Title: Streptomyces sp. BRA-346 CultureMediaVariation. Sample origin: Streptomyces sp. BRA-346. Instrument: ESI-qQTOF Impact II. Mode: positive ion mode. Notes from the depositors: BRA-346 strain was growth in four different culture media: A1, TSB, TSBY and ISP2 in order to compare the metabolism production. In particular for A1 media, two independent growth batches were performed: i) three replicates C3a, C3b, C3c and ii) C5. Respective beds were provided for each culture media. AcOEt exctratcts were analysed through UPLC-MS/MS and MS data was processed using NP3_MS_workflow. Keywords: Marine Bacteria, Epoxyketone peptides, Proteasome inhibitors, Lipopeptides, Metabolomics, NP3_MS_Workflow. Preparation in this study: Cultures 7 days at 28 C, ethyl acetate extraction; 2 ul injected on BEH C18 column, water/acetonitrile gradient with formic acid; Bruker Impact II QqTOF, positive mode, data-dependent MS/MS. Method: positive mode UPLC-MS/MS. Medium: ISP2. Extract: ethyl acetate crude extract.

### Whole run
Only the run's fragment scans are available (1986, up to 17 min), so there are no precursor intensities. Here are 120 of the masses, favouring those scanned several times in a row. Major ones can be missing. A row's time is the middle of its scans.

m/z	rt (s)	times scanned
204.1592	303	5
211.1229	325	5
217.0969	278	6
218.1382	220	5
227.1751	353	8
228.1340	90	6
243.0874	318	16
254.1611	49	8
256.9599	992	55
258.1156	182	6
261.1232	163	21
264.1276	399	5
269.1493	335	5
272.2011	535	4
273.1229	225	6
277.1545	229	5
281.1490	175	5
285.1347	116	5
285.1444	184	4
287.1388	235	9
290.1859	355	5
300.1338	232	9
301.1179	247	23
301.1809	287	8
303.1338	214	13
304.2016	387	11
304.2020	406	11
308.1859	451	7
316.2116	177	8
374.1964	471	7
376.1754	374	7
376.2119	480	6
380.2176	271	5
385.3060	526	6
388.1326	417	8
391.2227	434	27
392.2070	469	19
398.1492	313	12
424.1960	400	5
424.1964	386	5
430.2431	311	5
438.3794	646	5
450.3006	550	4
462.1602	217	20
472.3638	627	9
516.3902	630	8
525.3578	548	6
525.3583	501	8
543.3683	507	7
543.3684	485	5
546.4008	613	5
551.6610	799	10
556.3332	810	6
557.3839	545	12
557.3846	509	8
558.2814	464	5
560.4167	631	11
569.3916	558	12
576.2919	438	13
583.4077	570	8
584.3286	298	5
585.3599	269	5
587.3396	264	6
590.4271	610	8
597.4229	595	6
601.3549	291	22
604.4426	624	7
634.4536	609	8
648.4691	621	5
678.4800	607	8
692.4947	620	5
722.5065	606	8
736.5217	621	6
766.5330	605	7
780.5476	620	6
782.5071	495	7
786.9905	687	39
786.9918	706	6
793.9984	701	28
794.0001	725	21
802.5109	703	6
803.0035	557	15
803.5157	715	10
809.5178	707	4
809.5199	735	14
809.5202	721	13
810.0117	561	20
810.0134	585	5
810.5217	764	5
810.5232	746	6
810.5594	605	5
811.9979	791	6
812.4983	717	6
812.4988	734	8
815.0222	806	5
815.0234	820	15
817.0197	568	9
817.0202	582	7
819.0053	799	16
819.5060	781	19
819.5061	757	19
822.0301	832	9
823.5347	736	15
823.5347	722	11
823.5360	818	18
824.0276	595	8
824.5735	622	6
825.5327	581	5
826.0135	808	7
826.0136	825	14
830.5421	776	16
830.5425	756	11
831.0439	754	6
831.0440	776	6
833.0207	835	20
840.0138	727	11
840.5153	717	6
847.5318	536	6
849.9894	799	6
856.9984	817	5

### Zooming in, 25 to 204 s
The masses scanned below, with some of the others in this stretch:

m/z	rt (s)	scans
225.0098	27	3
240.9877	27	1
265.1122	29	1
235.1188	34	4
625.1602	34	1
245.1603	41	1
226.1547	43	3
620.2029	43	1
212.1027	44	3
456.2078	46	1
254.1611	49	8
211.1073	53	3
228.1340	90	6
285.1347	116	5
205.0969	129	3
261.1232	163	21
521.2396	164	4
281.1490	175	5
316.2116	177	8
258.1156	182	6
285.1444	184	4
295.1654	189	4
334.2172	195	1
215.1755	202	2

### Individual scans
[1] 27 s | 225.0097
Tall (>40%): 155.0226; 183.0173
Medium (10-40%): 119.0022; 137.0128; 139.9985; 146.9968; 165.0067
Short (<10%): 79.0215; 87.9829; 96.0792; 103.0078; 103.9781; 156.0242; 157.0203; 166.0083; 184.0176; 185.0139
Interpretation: Peaks explained: 165.0067 C5H6KN2O2+, 155.0226 C4H8KN2O2+, 79.0215 C2H7OS+. Likely formula C7H10N2O2S ([M+K]+, ion C7H10KN2O2S+).

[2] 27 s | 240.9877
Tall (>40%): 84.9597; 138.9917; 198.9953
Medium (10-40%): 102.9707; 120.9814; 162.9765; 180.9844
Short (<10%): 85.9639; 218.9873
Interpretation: Reads as inorganic or metal-containing ion. (p = 0.80)

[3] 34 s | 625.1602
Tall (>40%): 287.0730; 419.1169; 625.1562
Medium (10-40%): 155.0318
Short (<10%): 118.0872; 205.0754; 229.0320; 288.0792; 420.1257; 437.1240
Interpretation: Assigned product ions: 437.1240 C15H26NaO13+, 287.0730 C10H16NaO8+, 229.0320 C7H10NaO7+, 155.0318 C5H8NaO4+. Likely formula C22H34O19 ([M+Na]+, ion C22H34NaO19+). (p = 0.81).
Candidates for C22H34O19 [M+Na]+, with the chance of each: Ribocitrin, O=C(O)CCC(CC(=O)O)(OC1OC(CO)C(OC2OC(CO)C(O)C2OC2OC(CO)C(O)C2O)C1O)C(=O)O: 0.46; O=C(O)CCC(CC(=O)O)(OC1OC(CO)C(OC2OC(CO)C(O)C2O)C1OC1OC(CO)C(O)C1O)C(=O)O: 0.18; something else: 0.36

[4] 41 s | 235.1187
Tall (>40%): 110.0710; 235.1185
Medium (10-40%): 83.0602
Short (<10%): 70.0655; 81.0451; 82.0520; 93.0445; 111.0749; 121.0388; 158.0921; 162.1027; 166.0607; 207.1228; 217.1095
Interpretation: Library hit: Cyclo(his-pro); C11H14N4O2; [M+H]+; O=C1NC(Cc2cnc[nH]2)C(=O)N2CCCC12. Stereochemistry is not determined.

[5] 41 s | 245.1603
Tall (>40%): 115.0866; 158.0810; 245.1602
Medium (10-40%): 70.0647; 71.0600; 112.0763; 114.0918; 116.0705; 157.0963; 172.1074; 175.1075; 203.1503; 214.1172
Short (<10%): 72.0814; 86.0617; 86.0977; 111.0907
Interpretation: Likely formula C10H20N4O3 ([M+H]+, ion C10H21N4O3+). (p = 0.98). Class: Carboxylic acids and derivatives.
Candidates for C10H20N4O3 [M+H]+, with the chance of each: CN=C(NC)NCCCC(NC(C)=O)C(=O)O (in silico): 0.23; something else: 0.77

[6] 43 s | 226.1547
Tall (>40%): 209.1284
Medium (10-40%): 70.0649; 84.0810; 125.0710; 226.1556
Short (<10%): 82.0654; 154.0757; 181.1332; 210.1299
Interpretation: Peaks explained: 209.1284 C11H17N2O2+, 125.0710 C6H9N2O+, 84.0810 C5H10N+, 70.0649 C4H8N+. Likely formula C11H19N3O2 ([M+H]+, ion C11H20N3O2+). (p = 0.81)

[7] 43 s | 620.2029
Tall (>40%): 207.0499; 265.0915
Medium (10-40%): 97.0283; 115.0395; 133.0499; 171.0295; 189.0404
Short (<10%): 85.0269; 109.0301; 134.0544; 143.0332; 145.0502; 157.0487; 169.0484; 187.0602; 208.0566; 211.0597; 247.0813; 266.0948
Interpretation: [M+NH4]+ of C22H34O19; a weak lead is Ribocitrin, O=C(O)CCC(CC(=O)O)(OC1OC(CO)C(OC2OC(CO)C(O)C2OC2OC(CO)C(O)C2O)C1O)C(=O)O or something close to it. (p = 0.51). Class: Organooxygen compounds.
Candidates for C22H34O19 [M+NH4]+, with the chance of each: Ribocitrin, O=C(O)CCC(CC(=O)O)(OC1OC(CO)C(OC2OC(CO)C(O)C2OC2OC(CO)C(O)C2O)C1O)C(=O)O: 0.43; O=C(O)CCC(CC(=O)O)(OC1OC(CO)C(OC2OC(CO)C(O)C2O)C1OC1OC(CO)C(O)C1O)C(=O)O: 0.11; something else: 0.46

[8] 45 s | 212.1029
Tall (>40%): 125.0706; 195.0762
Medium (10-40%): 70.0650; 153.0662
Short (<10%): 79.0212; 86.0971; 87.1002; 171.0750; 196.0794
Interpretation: Likely formula C9H13N3O3 ([M+H]+, ion C9H14N3O3+). (p = 0.96).
Candidates for C9H13N3O3 [M+H]+, with the chance of each: NC(=O)CC1NC(=O)C2CCCN2C1=O (in silico): 0.12; something else: 0.88

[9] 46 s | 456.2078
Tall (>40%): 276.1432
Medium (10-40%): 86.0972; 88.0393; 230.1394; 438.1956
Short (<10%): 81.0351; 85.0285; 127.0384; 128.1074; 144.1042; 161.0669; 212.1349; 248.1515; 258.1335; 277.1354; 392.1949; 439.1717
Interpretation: Likely formula C18H33NO12 ([M+H]+, ion C18H34NO12+). (p = 0.92).
Candidates for C18H33NO12 [M+H]+, with the chance of each: CC(C)CC(NCC1(O)OCC(O)C(OC2OC(CO)C(O)C(O)C2O)C1O)C(=O)O: 0.22; CC(C)CC(NCC1(O)OC(CO)C(OC2OC(CO)C(O)C(O)C2O)C1O)C(=O)O: 0.13; something else: 0.65

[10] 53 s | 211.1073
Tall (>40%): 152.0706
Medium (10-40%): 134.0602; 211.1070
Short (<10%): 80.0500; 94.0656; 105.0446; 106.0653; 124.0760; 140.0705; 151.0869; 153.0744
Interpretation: [M+H]+ of C10H14N2O3; best candidate, uncertain: CC(=O)NCc1c(CO)cnc(C)c1O. (p = 0.64). Class: Pyridines and derivatives.
Candidates for C10H14N2O3 [M+H]+, with the chance of each: CC(=O)NCc1c(CO)cnc(C)c1O: 0.64; CC(=O)NCc1c(C)cc(C)n(O)c1=O: 0.04; CC(=O)OCc1cnc(C)c(O)c1CN: 0.04; something else: 0.28

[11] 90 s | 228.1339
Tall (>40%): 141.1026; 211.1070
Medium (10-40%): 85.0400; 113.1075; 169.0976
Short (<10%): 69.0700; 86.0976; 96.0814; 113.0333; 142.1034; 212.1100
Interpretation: Peaks explained: 211.1070 C10H15N2O3+, 169.0976 C8H13N2O2+, 141.1026 C7H13N2O+, 85.0400 C3H5N2O+. Likely formula C10H17N3O3 ([M+H]+, ion C10H18N3O3+). (p = 0.90).
Candidates for C10H17N3O3 [M+H]+, with the chance of each: Cordycedipeptide A, CCC(C)C1NC(=O)C(CC(N)=O)NC1=O: 0.39; CC(C)CC1NC(=O)C(CC(N)=O)NC1=O: 0.20; something else: 0.41

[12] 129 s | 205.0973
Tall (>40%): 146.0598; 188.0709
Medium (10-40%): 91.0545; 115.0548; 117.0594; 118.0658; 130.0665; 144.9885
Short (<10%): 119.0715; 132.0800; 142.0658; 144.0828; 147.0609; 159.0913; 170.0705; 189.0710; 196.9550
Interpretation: Assigned ions: 188.0709 C11H10NO2+, 146.0598 C9H8NO+. Formula C11H12N2O2, ion [M+H]+. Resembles Tryptophan (c1ccc2c(CC(N)C(=O)O)c[nH]c2c1) but not peak for peak; possibly an isomer.

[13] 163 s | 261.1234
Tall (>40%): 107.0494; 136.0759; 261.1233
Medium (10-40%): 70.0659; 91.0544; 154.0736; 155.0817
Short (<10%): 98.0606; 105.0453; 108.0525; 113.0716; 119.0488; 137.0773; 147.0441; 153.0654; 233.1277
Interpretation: Neutral formula C14H16N2O3 ([M+H]+); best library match cyclo(tyrosyl-prolyl), SMILES O=C1NC(Cc2ccc(O)cc2)C(=O)N2CCCC12.

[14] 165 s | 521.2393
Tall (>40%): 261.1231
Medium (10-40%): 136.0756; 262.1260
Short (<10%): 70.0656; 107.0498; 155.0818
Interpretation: Comes out with scan 13, and the two masses fit one molecule, C14H16N2O3, as [M+H]+ there and [2M+H]+ here. So this ion is probably C28H33N4O6+.

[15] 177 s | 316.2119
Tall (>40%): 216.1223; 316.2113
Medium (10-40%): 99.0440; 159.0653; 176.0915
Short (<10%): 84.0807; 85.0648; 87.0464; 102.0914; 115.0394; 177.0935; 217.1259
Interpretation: Assigned product ions: 216.1223 C10H18NO4+, 176.0915 C7H14NO4+, 159.0653 C7H11O4+, 99.0440 C5H7O2+. [M+H]+ of C16H29NO5; best candidate, uncertain: COC(=O)CCC(=O)OCCN1C(C)(C)CC(O)CC1(C)C. (p = 0.65).
Candidates for C16H29NO5 [M+H]+, with the chance of each: COC(=O)CCC(=O)OCCN1C(C)(C)CC(O)CC1(C)C: 0.65; C=C(CC(=O)OC)OOCCN1C(C)(C)CC(O)CC1(C)C: 0.06; COC(=O)CCC(=O)OCCN1C(C)(C)CCC(O)C1(C)C: 0.03; something else: 0.26

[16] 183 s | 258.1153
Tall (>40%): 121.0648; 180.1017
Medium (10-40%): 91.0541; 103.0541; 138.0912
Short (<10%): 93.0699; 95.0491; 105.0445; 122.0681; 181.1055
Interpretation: Assigned ions: 180.1017 C10H14NO2+, 121.0648 C8H9O+, 103.0541 C8H7+. Ion formula C12H20NO3S+; adduct and structure open. (p = 0.96)

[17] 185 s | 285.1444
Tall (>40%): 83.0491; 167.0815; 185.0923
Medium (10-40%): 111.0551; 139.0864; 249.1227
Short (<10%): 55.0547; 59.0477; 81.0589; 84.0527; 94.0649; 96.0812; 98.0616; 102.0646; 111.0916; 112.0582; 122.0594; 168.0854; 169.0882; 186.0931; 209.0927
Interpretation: Mass differences fit 2 H2O to 249.1227, C6H10O4 to 139.0864. Likely formula C13H20N2O5 ([M+H]+, ion C13H21N2O5+). (p = 0.83)

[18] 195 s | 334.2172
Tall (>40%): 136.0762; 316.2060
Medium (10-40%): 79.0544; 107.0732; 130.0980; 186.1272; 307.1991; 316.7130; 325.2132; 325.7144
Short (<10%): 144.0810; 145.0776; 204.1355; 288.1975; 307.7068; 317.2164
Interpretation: Mass differences fit H2O to 316.2060. Fragments with one fitting formula: 144.0810 C10H10N+, 136.0762 C8H10NO+, 79.0544 C6H7+. Possible markers: 136.0762 (tyrosine immonium). Ranked ion formulas (unconfirmed): C23H28NO+, score 0.96. The first would be C23H27NO as [M+H]+. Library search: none.

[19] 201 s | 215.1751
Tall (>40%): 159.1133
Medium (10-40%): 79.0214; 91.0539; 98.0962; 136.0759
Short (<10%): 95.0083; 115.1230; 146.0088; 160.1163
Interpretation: Assigned product ions: 159.1133 C7H15N2O2+, 115.1230 C6H15N2+, 98.0962 C6H12N+, 91.0539 C7H7+. Likely formula C11H22N2O2 ([M+H]+, ion C11H23N2O2+). (p = 0.99)

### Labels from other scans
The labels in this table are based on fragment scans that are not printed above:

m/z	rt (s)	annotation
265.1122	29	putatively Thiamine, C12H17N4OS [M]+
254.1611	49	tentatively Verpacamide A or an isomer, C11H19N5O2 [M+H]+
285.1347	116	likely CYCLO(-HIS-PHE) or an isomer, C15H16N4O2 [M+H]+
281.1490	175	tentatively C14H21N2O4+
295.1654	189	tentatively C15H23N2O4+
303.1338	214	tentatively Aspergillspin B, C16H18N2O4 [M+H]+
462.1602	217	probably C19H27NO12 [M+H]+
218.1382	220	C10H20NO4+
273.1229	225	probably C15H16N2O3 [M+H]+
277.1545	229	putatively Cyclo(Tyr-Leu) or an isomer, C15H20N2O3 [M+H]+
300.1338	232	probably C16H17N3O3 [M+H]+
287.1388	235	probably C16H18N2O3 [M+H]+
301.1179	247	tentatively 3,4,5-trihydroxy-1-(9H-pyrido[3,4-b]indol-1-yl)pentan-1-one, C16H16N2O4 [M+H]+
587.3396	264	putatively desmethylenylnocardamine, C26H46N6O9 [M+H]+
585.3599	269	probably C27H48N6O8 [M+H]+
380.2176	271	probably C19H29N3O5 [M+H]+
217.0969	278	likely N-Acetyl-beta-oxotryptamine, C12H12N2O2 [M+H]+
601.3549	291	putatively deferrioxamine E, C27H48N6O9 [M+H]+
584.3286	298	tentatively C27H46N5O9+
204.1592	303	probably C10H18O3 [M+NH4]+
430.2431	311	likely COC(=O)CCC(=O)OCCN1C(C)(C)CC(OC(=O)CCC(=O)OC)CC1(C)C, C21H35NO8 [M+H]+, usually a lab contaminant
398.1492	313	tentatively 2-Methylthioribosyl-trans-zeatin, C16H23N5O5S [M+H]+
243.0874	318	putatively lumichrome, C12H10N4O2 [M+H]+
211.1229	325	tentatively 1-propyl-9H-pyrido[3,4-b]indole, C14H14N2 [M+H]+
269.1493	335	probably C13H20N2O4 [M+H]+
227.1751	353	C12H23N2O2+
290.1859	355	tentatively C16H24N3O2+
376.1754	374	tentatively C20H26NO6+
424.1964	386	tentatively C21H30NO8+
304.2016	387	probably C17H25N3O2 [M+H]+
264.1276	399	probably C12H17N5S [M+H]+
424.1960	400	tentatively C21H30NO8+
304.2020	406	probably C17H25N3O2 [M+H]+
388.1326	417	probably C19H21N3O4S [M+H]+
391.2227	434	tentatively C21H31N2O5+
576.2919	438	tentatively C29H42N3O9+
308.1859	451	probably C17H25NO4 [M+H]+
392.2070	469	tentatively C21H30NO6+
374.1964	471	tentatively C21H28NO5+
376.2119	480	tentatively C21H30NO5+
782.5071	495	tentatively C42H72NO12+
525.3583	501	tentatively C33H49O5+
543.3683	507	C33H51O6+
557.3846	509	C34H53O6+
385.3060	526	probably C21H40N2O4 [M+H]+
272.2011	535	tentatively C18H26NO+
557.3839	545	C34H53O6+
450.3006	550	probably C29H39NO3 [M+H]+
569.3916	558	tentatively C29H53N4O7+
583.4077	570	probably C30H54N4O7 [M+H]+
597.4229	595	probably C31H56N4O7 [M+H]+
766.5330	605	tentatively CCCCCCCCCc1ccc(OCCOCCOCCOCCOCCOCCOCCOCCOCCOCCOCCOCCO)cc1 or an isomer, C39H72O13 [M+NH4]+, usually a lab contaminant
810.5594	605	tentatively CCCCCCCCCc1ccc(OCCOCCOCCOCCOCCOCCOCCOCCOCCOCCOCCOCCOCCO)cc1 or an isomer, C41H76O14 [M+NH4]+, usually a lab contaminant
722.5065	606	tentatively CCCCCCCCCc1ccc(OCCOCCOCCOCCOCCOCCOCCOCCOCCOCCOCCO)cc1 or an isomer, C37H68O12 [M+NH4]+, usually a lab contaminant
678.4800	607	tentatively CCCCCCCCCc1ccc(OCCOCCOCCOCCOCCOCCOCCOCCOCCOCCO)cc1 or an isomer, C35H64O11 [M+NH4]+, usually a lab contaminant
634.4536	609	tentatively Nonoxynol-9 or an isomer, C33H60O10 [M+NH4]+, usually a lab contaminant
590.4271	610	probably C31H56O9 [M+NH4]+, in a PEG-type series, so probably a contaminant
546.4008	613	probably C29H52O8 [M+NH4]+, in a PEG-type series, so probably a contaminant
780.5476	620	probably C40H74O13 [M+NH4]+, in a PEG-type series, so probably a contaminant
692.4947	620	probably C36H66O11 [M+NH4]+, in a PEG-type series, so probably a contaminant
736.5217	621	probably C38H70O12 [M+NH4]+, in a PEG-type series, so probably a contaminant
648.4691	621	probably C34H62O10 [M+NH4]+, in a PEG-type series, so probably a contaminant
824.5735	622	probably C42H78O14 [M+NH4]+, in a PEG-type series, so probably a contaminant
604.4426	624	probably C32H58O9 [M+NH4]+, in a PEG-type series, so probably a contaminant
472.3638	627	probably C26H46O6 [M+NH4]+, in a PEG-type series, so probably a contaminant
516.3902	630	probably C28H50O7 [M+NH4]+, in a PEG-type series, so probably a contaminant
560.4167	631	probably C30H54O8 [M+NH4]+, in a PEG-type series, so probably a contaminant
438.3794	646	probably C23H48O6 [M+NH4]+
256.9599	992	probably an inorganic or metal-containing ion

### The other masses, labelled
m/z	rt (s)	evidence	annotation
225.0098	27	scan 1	probably C7H10N2O2S [M+K]+
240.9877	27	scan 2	probably an inorganic or metal-containing ion
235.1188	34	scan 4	putatively Cyclo(his-pro), C11H14N4O2 [M+H]+
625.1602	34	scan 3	probably C22H34O19 [M+Na]+
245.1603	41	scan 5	probably C10H20N4O3 [M+H]+
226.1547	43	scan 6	probably C11H19N3O2 [M+H]+
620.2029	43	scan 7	tentatively Ribocitrin or an isomer, C22H34O19 [M+NH4]+
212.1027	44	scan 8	probably C9H13N3O3 [M+H]+
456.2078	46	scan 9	probably C18H33NO12 [M+H]+
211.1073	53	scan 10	tentatively CC(=O)NCc1c(CO)cnc(C)c1O, C10H14N2O3 [M+H]+
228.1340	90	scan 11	probably C10H17N3O3 [M+H]+
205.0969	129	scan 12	tentatively Tryptophan or an isomer, C11H12N2O2 [M+H]+
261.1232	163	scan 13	putatively cyclo(tyrosyl-prolyl), C14H16N2O3 [M+H]+
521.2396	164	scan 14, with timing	probably [2M+H]+ of the molecule that gives 261.1232 (putatively cyclo(tyrosyl-prolyl))
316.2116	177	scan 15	tentatively COC(=O)CCC(=O)OCCN1C(C)(C)CC(O)CC1(C)C, C16H29NO5 [M+H]+, usually a lab contaminant
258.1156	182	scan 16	C12H20NO3S+
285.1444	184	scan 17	probably C13H20N2O5 [M+H]+
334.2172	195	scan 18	not assigned
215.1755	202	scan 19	probably C11H22N2O2 [M+H]+
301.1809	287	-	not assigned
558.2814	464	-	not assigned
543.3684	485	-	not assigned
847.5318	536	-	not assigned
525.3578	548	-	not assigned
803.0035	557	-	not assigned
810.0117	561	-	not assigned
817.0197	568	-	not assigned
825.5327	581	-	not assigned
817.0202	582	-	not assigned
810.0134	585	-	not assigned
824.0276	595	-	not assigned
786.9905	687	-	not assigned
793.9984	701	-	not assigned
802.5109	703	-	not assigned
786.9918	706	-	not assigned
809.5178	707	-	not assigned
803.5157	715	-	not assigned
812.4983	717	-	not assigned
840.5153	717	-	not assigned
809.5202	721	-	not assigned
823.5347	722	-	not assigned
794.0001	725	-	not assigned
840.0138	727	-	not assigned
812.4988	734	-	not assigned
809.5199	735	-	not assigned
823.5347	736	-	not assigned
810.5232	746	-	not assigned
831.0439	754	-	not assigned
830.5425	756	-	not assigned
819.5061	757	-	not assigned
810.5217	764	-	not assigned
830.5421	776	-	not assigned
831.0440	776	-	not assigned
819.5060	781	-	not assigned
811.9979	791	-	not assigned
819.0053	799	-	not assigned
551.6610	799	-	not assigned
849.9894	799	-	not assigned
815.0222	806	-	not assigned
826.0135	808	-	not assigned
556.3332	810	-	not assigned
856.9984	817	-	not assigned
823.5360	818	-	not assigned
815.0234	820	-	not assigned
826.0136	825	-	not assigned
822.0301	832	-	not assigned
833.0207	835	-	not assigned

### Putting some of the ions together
- At 163 s, 2 masses probably come from one molecule, putatively cyclo(tyrosyl-prolyl) (C14H16N2O3): 261.1232 [M+H]+ and 521.2396 [2M+H]+.